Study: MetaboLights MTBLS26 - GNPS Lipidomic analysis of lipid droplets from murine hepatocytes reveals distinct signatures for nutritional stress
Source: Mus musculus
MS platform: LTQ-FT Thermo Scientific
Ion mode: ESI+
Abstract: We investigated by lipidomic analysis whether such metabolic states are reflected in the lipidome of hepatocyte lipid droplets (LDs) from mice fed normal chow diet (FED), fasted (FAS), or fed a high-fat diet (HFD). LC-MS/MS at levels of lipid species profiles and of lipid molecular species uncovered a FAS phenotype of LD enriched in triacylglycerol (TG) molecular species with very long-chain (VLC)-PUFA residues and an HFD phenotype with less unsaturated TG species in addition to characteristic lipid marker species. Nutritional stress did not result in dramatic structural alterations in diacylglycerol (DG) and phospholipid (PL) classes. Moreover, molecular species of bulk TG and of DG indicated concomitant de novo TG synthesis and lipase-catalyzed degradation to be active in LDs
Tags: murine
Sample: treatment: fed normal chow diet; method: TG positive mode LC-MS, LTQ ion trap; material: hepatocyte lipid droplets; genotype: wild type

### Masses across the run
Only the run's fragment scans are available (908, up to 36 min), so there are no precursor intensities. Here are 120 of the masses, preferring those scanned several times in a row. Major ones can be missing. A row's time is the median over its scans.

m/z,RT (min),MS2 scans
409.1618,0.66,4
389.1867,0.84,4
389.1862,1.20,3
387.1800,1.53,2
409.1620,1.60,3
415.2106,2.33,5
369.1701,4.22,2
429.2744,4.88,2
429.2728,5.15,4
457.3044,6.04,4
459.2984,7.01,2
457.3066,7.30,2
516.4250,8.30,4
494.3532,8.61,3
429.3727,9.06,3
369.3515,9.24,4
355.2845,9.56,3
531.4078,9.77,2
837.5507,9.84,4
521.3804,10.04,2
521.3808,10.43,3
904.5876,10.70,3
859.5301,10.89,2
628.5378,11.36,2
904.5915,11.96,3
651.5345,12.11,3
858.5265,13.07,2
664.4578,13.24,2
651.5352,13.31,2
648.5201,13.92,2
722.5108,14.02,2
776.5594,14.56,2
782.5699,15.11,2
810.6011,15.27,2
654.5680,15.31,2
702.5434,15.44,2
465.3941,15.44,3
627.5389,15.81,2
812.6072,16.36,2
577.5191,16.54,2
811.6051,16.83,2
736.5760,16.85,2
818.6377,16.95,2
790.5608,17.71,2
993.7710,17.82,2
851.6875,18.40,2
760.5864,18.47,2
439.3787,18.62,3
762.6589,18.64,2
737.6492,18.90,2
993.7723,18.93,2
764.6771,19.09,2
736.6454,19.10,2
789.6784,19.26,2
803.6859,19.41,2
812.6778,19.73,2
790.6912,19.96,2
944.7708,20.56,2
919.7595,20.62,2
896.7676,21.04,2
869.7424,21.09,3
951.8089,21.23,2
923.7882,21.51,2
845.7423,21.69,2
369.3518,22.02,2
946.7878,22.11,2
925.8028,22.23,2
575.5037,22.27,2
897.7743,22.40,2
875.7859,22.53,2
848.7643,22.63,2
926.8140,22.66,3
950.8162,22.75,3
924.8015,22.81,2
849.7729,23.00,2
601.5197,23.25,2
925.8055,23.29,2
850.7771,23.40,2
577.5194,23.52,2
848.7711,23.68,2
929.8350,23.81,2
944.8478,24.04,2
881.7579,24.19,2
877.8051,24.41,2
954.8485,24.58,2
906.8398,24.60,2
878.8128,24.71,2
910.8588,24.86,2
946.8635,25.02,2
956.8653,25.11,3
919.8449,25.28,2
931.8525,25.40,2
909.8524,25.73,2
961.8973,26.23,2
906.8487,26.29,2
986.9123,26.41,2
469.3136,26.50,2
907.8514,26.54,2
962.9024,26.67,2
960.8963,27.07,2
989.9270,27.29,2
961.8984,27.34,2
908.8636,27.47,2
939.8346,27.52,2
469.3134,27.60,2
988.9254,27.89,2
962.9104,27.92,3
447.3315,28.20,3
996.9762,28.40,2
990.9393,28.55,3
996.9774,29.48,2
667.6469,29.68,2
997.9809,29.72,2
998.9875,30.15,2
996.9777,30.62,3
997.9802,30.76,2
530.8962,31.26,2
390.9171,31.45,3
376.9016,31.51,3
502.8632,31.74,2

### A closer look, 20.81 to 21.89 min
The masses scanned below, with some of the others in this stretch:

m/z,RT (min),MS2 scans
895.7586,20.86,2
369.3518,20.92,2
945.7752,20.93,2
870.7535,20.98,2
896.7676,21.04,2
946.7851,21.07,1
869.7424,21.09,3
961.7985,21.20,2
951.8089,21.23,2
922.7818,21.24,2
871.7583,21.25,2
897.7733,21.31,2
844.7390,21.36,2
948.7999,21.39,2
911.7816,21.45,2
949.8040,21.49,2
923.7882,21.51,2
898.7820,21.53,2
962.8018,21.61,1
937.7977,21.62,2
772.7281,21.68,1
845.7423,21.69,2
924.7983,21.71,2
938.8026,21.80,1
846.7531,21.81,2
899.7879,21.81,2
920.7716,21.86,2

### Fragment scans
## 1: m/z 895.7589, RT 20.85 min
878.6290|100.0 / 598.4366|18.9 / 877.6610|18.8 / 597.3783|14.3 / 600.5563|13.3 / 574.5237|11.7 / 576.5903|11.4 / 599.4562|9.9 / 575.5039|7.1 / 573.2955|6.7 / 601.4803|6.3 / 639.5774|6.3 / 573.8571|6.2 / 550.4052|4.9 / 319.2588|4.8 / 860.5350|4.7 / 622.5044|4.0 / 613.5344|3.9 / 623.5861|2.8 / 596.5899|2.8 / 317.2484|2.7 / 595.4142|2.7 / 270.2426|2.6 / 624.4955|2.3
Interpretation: Tentative composition C57H100NO6+. What was isolated is the M+1 isotope of that ion.

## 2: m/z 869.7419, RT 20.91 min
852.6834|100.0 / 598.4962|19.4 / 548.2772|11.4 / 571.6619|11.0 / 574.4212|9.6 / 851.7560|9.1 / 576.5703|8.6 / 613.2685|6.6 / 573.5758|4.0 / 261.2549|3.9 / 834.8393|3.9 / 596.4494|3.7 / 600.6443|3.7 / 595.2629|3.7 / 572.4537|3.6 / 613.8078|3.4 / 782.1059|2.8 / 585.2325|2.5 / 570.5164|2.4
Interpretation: Tentative composition C55H98NO6+. What was isolated is the M+1 isotope of that ion.

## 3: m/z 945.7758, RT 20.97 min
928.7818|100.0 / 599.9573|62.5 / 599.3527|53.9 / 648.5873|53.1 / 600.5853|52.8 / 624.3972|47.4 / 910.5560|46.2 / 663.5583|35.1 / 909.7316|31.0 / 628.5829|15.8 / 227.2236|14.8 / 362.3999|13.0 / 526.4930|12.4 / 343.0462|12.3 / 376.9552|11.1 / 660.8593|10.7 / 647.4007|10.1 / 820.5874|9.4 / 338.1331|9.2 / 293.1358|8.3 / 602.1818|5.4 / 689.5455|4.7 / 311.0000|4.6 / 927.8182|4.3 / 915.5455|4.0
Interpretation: Tentative composition C61H102NO6+. What was isolated is the M+1 isotope of that ion.

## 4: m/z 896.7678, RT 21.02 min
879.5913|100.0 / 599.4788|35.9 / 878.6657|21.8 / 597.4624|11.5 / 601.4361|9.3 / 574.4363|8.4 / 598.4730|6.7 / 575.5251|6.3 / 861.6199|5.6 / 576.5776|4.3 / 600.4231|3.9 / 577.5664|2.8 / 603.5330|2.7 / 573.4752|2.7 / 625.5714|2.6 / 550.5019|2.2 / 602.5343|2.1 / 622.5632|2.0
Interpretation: Tentative composition C57H102NO6+. Some main peaks are unassigned, so the spectrum may be mixed.

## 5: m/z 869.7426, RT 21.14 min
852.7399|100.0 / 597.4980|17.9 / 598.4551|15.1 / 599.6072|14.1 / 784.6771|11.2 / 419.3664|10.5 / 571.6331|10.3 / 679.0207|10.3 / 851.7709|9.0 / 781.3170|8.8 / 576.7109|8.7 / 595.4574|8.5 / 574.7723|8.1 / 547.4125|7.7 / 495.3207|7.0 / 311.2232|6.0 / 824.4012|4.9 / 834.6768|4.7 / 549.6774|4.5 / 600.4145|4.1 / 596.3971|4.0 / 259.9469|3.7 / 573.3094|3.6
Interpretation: Tentative composition C55H98NO6+. What was isolated is the M+1 isotope of that ion.

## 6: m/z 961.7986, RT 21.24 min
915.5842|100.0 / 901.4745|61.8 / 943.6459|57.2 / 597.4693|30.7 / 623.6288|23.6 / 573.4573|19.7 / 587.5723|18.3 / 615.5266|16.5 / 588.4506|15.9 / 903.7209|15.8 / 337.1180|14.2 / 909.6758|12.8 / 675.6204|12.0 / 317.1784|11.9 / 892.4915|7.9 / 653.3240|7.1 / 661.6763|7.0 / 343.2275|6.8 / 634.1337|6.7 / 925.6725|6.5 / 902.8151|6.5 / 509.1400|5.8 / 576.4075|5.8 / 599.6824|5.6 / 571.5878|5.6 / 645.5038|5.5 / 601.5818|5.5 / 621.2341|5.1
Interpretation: Tentative composition C61H105N2O6+. This ion alone may not settle the call. Some main peaks are unassigned, so the spectrum may be mixed.

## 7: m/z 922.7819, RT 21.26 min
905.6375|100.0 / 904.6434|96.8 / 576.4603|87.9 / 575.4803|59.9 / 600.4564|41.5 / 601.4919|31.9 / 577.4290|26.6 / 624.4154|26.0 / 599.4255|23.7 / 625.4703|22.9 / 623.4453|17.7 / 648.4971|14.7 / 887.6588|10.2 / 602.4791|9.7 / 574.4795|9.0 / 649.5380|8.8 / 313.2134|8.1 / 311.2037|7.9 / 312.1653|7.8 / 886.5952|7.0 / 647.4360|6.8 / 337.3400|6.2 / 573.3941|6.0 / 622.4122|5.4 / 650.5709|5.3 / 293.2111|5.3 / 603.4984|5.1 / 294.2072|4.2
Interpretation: Tentative composition C59H104NO6+. Some main peaks are unassigned, so the spectrum may be mixed.

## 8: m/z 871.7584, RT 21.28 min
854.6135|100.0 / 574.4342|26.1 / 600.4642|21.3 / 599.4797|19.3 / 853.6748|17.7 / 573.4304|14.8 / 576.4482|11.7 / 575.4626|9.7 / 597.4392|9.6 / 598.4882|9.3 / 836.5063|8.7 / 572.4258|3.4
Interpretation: Tentative composition C55H100NO6+. What was isolated is the M+1 isotope of that ion.

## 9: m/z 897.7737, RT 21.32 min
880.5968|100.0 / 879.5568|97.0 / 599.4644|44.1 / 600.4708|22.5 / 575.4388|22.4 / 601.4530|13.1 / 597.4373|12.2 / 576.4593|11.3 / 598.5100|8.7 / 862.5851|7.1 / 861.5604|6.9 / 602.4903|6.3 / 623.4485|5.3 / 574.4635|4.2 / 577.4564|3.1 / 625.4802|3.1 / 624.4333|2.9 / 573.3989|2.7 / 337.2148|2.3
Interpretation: Tentative composition C57H102NO6+. What was isolated is the M+1 isotope of that ion.

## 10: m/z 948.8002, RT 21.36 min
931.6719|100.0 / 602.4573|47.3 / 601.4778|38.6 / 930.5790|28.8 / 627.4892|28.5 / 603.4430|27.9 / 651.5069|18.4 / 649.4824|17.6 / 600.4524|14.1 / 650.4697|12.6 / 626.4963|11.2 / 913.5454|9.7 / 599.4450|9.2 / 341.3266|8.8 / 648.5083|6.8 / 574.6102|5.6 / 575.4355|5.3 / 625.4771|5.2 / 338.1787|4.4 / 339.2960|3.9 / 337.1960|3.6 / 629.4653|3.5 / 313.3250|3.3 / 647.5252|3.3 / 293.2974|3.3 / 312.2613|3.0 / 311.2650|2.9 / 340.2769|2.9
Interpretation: Tentative composition C61H106NO6+. Some main peaks are unassigned, so the spectrum may be mixed.

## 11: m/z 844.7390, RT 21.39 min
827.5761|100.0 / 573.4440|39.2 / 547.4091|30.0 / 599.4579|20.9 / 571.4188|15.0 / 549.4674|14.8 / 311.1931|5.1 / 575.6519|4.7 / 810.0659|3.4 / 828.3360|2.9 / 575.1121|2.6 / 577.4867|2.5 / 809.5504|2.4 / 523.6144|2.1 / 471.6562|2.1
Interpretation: Tentative composition C53H98NO6+. Some main peaks are unassigned, so the spectrum may be mixed.

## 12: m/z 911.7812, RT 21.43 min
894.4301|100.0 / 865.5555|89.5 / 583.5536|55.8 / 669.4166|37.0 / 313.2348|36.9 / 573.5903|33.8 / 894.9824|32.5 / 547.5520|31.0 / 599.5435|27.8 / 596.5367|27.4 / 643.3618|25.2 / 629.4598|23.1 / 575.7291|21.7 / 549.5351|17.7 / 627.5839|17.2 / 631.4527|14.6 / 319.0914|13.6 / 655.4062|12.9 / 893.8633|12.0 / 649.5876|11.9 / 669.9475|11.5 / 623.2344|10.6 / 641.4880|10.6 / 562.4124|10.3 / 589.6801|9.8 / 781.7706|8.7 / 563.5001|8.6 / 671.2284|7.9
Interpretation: Tentative composition C57H103N2O6+. This ion alone may not settle the call.

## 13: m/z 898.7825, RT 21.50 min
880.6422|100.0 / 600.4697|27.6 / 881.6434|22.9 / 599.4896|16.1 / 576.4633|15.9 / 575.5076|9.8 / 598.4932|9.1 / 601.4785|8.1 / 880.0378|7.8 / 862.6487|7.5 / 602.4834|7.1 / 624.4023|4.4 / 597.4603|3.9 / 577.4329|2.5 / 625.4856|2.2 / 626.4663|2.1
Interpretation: Tentative composition C57H104NO6+. Some main peaks are unassigned, so the spectrum may be mixed.

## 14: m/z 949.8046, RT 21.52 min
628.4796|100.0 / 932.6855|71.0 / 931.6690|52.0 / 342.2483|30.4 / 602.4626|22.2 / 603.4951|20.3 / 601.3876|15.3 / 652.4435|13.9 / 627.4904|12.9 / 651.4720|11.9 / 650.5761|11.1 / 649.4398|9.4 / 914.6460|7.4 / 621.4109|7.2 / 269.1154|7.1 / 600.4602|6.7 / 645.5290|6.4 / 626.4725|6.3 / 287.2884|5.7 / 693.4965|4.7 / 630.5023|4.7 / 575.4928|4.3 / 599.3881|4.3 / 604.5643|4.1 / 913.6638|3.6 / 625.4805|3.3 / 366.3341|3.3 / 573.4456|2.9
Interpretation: Tentative composition C61H106NO6+. What was isolated is the M+1 isotope of that ion.

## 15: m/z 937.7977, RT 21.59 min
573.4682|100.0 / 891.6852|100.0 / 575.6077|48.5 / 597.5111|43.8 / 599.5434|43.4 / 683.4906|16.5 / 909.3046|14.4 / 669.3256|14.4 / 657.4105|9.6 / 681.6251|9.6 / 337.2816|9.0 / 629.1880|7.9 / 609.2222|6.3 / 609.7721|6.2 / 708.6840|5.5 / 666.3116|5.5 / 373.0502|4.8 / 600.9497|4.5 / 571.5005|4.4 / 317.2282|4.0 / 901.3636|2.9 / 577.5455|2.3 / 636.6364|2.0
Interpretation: Tentative composition C59H105N2O6+. This ion alone may not settle the call. Estimated probability 0.68.
Peak assignments: m/z 337.2816 C20H37N2O2+; m/z 571.5005 C33H67N2O5+; m/z 573.4682 C35H61N2O4+; m/z 575.6077 C40H79O+; m/z 597.5111 C36H69O6+; m/z 599.5434 C40H71O3+; m/z 681.6251 C45H81N2O2+; m/z 708.6840 C45H90NO4+

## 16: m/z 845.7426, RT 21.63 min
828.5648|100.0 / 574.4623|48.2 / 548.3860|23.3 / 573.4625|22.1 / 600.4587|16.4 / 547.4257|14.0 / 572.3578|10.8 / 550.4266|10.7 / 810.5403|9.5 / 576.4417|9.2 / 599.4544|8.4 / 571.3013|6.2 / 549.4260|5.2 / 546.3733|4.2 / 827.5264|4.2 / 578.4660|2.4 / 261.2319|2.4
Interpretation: Tentative composition C53H98NO6+. What was isolated is the M+1 isotope of that ion.

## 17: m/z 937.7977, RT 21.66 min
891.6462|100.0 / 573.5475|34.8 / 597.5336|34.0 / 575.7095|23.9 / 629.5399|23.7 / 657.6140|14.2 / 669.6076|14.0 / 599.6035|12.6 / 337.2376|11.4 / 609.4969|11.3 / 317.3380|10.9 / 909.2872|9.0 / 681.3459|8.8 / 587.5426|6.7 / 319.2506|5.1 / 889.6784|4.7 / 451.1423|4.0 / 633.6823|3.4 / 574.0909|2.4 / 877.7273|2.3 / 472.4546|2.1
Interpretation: Tentative composition C59H105N2O6+. This ion alone may not settle the call. Estimated probability 0.66.
Peak assignments: m/z 337.2376 C20H33O4+; m/z 573.5475 C35H73O5+; m/z 587.5426 C39H71O3+; m/z 597.5336 C39H69N2O2+; m/z 599.6035 C37H79N2O3+; m/z 609.4969 C39H65N2O3+

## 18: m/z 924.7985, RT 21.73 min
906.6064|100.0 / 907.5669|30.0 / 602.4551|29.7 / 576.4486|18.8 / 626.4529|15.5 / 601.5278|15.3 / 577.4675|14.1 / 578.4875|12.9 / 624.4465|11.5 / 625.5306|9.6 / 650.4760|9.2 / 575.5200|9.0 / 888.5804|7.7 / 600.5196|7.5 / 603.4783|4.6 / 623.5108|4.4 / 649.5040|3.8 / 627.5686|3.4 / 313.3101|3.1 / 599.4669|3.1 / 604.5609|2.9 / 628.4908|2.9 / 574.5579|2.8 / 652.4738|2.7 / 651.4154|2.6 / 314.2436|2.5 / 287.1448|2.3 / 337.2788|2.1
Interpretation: Tentative composition C59H106NO6+. Some main peaks are unassigned, so the spectrum may be mixed.

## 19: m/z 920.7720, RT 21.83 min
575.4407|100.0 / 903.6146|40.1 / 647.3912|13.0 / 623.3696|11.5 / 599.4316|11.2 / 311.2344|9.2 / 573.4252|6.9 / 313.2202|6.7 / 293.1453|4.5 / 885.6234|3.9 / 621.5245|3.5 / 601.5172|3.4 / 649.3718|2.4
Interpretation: Tentative composition C59H102NO6+.
Peak assignments: m/z 311.2344 C22H31O+; m/z 575.4407 C39H59O3+; m/z 599.4316 C37H59O6+

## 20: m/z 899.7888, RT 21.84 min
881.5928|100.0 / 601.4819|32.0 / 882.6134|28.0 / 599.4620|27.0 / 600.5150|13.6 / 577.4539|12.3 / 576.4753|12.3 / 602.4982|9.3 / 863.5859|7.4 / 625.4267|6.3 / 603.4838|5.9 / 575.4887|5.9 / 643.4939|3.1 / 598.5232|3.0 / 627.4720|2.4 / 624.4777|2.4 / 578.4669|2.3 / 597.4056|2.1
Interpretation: Tentative composition C57H104NO6+. What was isolated is the M+1 isotope of that ion.

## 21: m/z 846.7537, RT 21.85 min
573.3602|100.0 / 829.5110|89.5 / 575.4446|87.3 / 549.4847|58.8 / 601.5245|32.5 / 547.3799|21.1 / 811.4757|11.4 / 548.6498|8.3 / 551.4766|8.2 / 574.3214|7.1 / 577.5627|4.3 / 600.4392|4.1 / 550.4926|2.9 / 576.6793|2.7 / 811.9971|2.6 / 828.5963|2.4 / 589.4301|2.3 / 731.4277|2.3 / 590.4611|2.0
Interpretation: Tentative composition C53H100NO6+. Some main peaks are unassigned, so the spectrum may be mixed.

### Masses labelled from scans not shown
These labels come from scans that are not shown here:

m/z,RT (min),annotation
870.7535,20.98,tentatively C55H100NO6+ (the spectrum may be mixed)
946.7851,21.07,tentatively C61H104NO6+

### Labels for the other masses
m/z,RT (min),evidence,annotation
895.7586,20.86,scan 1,perhaps an isotope peak of C57H100NO6+
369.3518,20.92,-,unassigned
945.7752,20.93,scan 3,perhaps an isotope peak of C61H102NO6+
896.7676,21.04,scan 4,tentatively C57H102NO6+ (the spectrum may be mixed)
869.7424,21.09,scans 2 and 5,perhaps an isotope peak of C55H98NO6+
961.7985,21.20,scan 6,tentatively C61H105N2O6+ (the spectrum may be mixed)
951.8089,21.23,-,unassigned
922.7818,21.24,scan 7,tentatively C59H104NO6+ (the spectrum may be mixed)
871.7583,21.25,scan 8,perhaps an isotope peak of C55H100NO6+
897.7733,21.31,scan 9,perhaps an isotope peak of C57H102NO6+
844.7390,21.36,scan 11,tentatively C53H98NO6+ (the spectrum may be mixed)
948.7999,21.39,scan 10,tentatively C61H106NO6+ (the spectrum may be mixed)
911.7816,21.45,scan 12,tentatively C57H103N2O6+
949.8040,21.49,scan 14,perhaps an isotope peak of C61H106NO6+
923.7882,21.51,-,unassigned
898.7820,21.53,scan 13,tentatively C57H104NO6+ (the spectrum may be mixed)
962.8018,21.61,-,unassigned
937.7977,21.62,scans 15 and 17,tentatively C59H105N2O6+
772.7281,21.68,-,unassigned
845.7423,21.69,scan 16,perhaps an isotope peak of C53H98NO6+
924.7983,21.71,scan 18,tentatively C59H106NO6+ (the spectrum may be mixed)
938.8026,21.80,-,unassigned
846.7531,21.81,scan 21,tentatively C53H100NO6+ (the spectrum may be mixed)
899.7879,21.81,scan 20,perhaps an isotope peak of C57H104NO6+
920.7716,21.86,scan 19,tentatively C59H102NO6+